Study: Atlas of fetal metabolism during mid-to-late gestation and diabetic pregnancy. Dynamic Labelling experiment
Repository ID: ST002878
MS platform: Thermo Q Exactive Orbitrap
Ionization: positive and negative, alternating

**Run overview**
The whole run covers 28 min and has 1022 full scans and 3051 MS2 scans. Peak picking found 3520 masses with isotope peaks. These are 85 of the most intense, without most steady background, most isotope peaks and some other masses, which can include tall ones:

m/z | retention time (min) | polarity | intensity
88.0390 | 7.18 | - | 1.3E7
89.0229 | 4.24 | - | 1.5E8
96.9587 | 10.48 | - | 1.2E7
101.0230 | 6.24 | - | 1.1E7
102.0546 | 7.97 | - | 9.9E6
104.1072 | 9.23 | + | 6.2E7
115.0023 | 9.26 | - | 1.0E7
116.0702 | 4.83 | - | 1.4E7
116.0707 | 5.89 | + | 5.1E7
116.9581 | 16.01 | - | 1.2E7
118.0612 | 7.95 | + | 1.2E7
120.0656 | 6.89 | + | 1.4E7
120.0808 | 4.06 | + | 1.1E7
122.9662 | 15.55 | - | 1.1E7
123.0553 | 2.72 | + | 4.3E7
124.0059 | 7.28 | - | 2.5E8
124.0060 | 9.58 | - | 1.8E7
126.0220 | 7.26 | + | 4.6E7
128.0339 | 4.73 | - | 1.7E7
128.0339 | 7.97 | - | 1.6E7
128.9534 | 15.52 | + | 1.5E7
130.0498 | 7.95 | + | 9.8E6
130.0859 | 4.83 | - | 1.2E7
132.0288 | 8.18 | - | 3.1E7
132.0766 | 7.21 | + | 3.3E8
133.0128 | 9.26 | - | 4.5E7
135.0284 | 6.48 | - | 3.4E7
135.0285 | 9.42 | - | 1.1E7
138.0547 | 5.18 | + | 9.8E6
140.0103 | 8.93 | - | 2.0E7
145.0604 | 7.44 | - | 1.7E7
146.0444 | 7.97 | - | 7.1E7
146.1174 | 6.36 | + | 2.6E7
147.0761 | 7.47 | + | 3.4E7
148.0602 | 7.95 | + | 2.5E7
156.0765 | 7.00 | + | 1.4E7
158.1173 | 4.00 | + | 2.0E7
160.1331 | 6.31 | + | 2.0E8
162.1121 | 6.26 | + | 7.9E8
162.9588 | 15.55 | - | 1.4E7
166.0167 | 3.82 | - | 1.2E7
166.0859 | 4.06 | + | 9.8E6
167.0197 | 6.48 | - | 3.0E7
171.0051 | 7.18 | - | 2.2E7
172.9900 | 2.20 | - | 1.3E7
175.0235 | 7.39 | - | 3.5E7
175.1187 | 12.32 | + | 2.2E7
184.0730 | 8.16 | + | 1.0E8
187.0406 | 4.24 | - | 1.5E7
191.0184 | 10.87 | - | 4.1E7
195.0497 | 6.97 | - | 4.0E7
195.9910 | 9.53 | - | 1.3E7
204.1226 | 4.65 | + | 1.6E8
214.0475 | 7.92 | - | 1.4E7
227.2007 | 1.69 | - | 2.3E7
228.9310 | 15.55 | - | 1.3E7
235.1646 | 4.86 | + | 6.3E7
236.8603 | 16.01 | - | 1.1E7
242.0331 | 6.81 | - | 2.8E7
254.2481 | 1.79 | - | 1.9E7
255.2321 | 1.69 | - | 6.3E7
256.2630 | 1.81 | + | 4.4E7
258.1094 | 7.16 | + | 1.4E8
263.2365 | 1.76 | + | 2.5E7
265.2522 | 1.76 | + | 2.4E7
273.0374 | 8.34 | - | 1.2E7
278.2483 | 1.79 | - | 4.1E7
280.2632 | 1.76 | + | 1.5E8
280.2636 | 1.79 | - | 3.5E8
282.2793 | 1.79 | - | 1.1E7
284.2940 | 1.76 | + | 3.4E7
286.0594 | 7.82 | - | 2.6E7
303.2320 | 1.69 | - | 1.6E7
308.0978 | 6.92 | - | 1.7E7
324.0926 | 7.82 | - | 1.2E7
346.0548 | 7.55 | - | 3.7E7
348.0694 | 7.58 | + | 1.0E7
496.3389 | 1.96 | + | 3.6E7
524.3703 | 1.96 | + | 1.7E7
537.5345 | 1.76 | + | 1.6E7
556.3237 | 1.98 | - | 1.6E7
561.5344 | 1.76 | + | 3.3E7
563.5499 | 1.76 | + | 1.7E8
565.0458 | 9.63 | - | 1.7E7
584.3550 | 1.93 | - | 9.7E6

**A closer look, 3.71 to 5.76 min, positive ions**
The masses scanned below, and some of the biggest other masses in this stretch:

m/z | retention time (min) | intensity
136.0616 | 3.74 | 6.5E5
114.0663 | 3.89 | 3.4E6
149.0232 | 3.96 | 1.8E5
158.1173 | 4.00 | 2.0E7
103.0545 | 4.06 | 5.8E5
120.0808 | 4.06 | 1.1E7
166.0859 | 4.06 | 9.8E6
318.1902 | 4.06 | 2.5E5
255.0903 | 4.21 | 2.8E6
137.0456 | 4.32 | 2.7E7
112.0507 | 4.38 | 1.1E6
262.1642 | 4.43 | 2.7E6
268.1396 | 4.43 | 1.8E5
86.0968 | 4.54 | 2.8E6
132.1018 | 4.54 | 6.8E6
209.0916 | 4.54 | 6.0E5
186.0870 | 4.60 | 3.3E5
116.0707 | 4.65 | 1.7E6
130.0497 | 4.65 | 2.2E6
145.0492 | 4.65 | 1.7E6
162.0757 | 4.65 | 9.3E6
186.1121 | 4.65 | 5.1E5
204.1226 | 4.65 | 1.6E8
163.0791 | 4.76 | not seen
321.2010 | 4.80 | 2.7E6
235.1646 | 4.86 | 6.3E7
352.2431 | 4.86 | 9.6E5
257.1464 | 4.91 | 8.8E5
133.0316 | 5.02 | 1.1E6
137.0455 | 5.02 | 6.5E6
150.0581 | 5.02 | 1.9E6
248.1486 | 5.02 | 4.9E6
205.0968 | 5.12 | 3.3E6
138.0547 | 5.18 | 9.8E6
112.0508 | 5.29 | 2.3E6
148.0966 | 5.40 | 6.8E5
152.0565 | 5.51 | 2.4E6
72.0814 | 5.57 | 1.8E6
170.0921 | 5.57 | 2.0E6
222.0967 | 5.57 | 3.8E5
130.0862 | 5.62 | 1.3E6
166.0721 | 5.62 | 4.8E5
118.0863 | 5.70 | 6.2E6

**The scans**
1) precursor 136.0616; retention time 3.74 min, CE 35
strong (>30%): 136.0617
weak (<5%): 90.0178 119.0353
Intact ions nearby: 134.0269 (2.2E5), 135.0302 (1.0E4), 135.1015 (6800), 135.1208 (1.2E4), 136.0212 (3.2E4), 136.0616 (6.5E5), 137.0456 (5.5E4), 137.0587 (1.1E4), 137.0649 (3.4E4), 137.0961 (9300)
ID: The ion is C5H6N5+. Estimated probability 0.99.
Peak assignments:
- 119.0353: C5H3N4+ loss of NH3
- 136.0617: precursor

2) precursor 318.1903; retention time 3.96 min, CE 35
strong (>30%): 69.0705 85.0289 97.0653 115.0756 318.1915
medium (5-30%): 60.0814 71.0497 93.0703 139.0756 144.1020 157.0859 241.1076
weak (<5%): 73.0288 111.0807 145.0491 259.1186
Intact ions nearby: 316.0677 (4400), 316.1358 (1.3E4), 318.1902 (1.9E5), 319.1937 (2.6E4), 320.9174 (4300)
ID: The ion is C15H28NO6+. Estimated probability 0.99.
Peak assignments:
- 60.0814: C3H10N+
- 69.0705: C5H9+
- 71.0497: C4H7O+
- 73.0288: C3H5O2+
- 85.0289: C4H5O2+
- 93.0703: C7H9+
- 97.0653: C6H9O+
- 115.0756: C6H11O2+
- 139.0756: C8H11O2+
- 144.1020: C7H14NO2+
- 157.0859: C8H13O3+
- 241.1076: C12H17O5+
- 318.1915: precursor

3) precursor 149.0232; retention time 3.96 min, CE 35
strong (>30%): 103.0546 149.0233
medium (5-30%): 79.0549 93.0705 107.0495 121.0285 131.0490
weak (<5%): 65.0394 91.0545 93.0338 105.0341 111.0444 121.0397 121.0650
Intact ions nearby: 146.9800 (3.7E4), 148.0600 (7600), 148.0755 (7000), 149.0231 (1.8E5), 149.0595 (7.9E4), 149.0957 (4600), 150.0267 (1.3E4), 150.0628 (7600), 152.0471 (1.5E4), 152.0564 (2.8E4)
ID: The ion is C8H5O3+.

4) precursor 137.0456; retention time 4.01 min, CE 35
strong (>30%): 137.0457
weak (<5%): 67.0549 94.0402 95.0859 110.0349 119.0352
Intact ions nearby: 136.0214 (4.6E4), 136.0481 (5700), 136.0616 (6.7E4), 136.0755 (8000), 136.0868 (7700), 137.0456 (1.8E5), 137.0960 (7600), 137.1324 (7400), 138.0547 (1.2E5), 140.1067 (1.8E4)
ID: C5H5N4O+; most likely C5H4N4O as [M+H]+. No structure assigned. Estimated probability 0.91.
Peak assignments:
- 94.0402: C4H4N3+ loss of HNCO
- 110.0349: C4H4N3O+ loss of HCN
- 119.0352: C5H3N4+ loss of H2O
- 137.0457: precursor
Candidates for C5H4N4O [M+H]+, with the chance of each:
- Hypoxanthine, Oc1ncnc2nc[nH]c12: 34%
- Allopurinol, Oc1ncnc2n[nH]cc12: 18%
- 7-hydroxypurine, On1cnc2ncncc21: 10%
- something else: 38%

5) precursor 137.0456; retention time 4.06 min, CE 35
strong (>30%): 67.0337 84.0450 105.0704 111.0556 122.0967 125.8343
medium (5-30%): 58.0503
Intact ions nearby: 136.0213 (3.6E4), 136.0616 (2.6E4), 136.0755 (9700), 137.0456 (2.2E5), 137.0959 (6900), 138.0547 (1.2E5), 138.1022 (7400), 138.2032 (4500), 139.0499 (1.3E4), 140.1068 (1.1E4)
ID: The ion is C5H5N4O+. A better scan would help confirm this. Some main peaks are unassigned, so the spectrum may be mixed.

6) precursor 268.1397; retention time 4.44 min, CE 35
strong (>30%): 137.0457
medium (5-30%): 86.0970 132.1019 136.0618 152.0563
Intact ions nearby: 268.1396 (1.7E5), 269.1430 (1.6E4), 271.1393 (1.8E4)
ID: C11H18N5O3+; most likely C11H17N5O3 as [M+H]+. No structure assigned. Estimated probability 0.90.
Peak assignments:
- 86.0970: C5H12N+
- 132.1019: C6H14NO2+
- 136.0618: C5H6N5+
- 137.0457: C5H5N4O+
- 152.0563: C5H6N5O+

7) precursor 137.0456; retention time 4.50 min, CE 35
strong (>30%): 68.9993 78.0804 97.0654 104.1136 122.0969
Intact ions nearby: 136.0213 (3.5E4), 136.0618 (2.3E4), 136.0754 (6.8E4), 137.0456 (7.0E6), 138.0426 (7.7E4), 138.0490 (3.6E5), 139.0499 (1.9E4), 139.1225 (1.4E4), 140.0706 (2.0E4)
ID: Tentative composition C5H5N4O+. Some main peaks are unassigned, so the spectrum may be mixed.

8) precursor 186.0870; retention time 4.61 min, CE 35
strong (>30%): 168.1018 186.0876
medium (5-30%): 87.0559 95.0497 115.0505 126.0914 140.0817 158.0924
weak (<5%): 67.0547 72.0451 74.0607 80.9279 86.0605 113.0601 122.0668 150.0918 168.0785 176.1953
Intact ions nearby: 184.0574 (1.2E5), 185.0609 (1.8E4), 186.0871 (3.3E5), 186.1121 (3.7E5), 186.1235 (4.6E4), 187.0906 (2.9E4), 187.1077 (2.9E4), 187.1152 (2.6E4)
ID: Tentative composition C7H12N3O3+. The call may need more than this one scan. The spectrum may be mixed.

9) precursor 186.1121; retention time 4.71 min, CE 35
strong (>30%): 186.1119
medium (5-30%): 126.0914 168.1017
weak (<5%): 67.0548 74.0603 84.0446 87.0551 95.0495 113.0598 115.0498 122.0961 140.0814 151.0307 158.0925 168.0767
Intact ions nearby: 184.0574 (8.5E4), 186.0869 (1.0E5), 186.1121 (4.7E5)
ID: C9H16NO3+; most likely C9H15NO3 as [M+H]+. No structure assigned. Estimated probability 0.86.
Peak assignments:
- 67.0548: C5H7+
- 74.0603: C3H8NO+
- 84.0446: C4H6NO+
- 95.0495: C6H7O+ loss of C3H9NO2
- 113.0598: C6H9O2+ loss of C3H7NO
- 122.0961: C8H12N+ loss of CH2O2 + H2O
- 126.0914: C7H12NO+ loss of C2H4O2
- 168.1017: C9H14NO2+ loss of H2O
- 186.1119: precursor
Candidates for C9H15NO3 [M+H]+, with the chance of each:
- Ecgonine, CN1C2CCC1C(C(=O)O)C(O)C2: 38%
- 2-[(1R,5S)-3-oxa-9-azabicyclo[3.3.1]nonan-7-yl]acetic acid, O=C(O)CC1CC2COCC(C1)N2: 6%
- something else: 56%

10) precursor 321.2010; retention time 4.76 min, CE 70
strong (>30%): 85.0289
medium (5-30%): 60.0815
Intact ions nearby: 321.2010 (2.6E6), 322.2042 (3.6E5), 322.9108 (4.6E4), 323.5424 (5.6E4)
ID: Level 4: C14H28N2O6 | [M+H]+.
Peak assignments:
- 60.0815: C3H10N+
- 85.0289: C4H5O2+

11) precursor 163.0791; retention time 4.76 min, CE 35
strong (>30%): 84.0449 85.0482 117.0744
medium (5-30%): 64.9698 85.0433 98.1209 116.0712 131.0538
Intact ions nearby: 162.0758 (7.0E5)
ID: Precursor loses CH4O to 131.0538, CH2O2 to 117.0744.

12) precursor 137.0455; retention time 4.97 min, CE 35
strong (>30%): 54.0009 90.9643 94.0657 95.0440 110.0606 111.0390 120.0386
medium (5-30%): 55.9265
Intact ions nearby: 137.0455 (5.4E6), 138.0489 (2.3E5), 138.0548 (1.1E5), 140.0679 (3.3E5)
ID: The ion is C5H5N4O+. A better scan would help confirm this. Some main peaks are unassigned, so the spectrum may be mixed.

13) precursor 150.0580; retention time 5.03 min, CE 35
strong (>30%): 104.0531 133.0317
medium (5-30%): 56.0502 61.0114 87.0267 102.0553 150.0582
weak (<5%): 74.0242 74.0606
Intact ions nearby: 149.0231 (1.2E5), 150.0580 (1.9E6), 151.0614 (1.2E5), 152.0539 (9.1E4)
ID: Putatively Methionine (C5H11NO2S, [M+H]+): CSCCC(N)C(=O)O.
Peak assignments:
- 56.0502: C3H6N+ loss of C2H6O2S
- 61.0114: C2H5S+ loss of C3H7NO2
- 74.0242: C2H4NO2+ loss of C3H8S
- 74.0606: C3H8NO+ loss of C2H4OS
- 87.0267: C4H7S+ loss of CH5NO2
- 102.0553: C4H8NO2+ loss of CH4S
- 104.0531: C4H10NS+ loss of CH2O2
- 133.0317: C5H9O2S+ loss of NH3
- 150.0582: precursor

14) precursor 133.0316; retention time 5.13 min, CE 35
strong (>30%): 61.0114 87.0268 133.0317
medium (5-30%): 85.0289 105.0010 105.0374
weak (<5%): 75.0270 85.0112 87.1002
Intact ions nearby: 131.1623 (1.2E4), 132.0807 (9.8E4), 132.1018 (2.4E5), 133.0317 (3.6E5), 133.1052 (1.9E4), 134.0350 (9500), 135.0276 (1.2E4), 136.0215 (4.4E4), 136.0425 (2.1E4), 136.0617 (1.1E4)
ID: Appears at about the same time as scan 13, and together they fit one molecule, C5H11NO2S, as [M+H]+ there and [M+H-NH3]+ here. So this ion is probably C5H9O2S+.
Peak assignments:
- 61.0114: C2H5S+ loss of C3H4O2
- 85.0112: C4H5S+ loss of CH4O2
- 85.0289: C4H5O2+ loss of CH4S
- 87.0268: C4H7S+ loss of CH2O2
- 105.0010: C3H5O2S+ loss of C2H4
- 105.0374: C4H9OS+ loss of CO
- 133.0317: precursor
Candidates for C5H8O2S [M+H]+, with the chance of each:
- 3-methylsulfanyloxolan-2-one, CSC1CCOC1=O: 42%
- something else: 58%

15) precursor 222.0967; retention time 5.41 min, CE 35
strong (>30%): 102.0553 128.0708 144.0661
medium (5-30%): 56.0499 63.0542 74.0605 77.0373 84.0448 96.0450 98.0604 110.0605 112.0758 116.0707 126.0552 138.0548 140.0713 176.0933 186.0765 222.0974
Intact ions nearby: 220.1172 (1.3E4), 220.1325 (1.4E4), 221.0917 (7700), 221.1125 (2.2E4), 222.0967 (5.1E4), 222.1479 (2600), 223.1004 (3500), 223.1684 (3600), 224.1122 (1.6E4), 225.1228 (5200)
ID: C8H16NO6+; most likely C8H15NO6 as [M+H]+. No structure assigned. Estimated probability 0.74.
Peak assignments:
- 56.0499: C3H6N+
- 74.0605: C3H8NO+
- 84.0448: C4H6NO+
- 96.0450: C5H6NO+
- 98.0604: C5H8NO+
- 102.0553: C4H8NO2+
- 110.0605: C6H8NO+
- 112.0758: C6H10NO+
- 116.0707: C5H10NO2+
- 126.0552: C6H8NO2+
- 128.0708: C6H10NO2+ loss of C2H6O4
- 138.0548: C7H8NO2+
- 140.0713: C7H10NO2+
- 144.0661: C6H10NO3+ loss of C2H6O3
- 186.0765: C8H12NO4+ loss of 2 H2O
- 222.0974: precursor
Candidates for C8H15NO6 [M+H]+, with the chance of each:
- CN(C=O)C1C(O)OC(CO)C(O)C1O: 18%
- O=CCNC1C(O)OC(CO)C(O)C1O: 4%
- CC(O)C(NC(C(=O)O)C(C)O)C(=O)O (in silico): 3%
- something else: 75%

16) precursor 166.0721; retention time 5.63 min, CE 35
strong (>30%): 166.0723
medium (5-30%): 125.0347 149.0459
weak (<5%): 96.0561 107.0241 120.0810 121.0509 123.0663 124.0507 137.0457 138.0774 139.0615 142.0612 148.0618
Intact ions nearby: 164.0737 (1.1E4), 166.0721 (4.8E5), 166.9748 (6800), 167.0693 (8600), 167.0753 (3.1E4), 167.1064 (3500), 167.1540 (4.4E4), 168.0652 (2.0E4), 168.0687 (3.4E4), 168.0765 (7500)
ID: C6H8N5O+; most likely C6H7N5O as [M+H]+. No structure assigned. Estimated probability 0.98.
Peak assignments:
- 96.0561: C4H6N3+ loss of C2H2N2O
- 107.0241: C5H3N2O+ loss of CH5N3
- 121.0509: C5H5N4+ loss of CH3NO
- 124.0507: C5H6N3O+ loss of CH2N2
- 137.0457: C5H5N4O+ loss of CH3N
- 138.0774: C5H8N5+ loss of CO
- 139.0615: C5H7N4O+ loss of HCN
- 148.0618: C6H6N5+ loss of H2O
- 149.0459: C6H5N4O+ loss of NH3
- 166.0723: precursor

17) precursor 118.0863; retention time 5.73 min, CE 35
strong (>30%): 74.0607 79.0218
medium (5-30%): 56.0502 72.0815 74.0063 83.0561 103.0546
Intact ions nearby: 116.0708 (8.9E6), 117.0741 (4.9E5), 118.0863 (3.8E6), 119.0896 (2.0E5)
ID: The ion is C5H12NO2+. A better scan would help confirm this. Estimated probability 0.98.
Peak assignments:
- 56.0502: C3H6N+ loss of C2H6O2
- 72.0815: C4H10N+ loss of CH2O2
- 74.0607: C3H8NO+ loss of C2H4O

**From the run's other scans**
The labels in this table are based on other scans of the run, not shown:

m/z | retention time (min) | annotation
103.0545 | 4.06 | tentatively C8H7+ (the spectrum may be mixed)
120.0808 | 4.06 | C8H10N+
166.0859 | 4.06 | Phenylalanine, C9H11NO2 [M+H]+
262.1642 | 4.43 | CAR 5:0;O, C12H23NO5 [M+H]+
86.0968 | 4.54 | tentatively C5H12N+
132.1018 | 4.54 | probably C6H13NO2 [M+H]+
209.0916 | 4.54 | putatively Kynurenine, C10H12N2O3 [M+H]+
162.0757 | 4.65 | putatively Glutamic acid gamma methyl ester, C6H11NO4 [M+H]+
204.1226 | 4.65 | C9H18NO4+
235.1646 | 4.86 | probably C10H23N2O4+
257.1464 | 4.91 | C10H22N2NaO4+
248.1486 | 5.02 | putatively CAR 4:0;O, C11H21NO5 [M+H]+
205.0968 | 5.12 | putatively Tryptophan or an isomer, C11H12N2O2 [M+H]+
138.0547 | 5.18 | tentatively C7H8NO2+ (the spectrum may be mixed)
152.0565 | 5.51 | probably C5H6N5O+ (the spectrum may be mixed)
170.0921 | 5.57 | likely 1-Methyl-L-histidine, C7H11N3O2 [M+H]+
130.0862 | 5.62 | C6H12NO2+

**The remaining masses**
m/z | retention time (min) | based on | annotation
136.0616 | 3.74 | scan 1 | C5H6N5+
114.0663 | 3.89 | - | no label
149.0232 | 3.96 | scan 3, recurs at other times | probably C8H5O3+ (perhaps background, or a peak's tail)
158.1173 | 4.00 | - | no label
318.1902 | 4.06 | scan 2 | C15H28NO6+
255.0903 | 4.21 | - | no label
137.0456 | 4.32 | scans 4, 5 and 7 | probably C5H4N4O [M+H]+
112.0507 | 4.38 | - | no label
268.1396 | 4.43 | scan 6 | probably C11H17N5O3 [M+H]+
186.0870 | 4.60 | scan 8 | tentatively C7H12N3O3+ (the spectrum may be mixed)
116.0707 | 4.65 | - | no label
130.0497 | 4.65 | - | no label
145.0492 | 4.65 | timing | probably [M+H-NH3]+ of the molecule that gives 162.0757 (putatively Glutamic acid gamma methyl ester)
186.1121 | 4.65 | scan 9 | probably C9H15NO3 [M+H]+
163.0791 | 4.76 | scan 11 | no label
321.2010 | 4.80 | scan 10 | probably C14H28N2O6 [M+H]+
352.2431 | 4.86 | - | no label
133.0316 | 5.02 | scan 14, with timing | probably [M+H-NH3]+ of the molecule that gives 150.0581 (putatively Methionine)
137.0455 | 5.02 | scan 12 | probably C5H5N4O+ (the spectrum may be mixed)
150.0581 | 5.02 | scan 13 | putatively Methionine, C5H11NO2S [M+H]+
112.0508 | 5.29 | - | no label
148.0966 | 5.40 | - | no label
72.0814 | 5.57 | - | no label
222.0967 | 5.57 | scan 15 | probably C8H15NO6 [M+H]+
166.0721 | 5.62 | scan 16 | probably C6H7N5O [M+H]+
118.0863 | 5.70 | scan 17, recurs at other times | probably C5H12NO2+ (perhaps background, or a peak's tail)

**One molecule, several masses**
- At 4.65 min, 2 masses probably come from one molecule, putatively Glutamic acid gamma methyl ester (C6H11NO4): 162.0757 [M+H]+ and 145.0492 [M+H-NH3]+.
- At 5.02 min, 2 masses probably come from one molecule, putatively Methionine (C5H11NO2S): 150.0581 [M+H]+ and 133.0316 [M+H-NH3]+.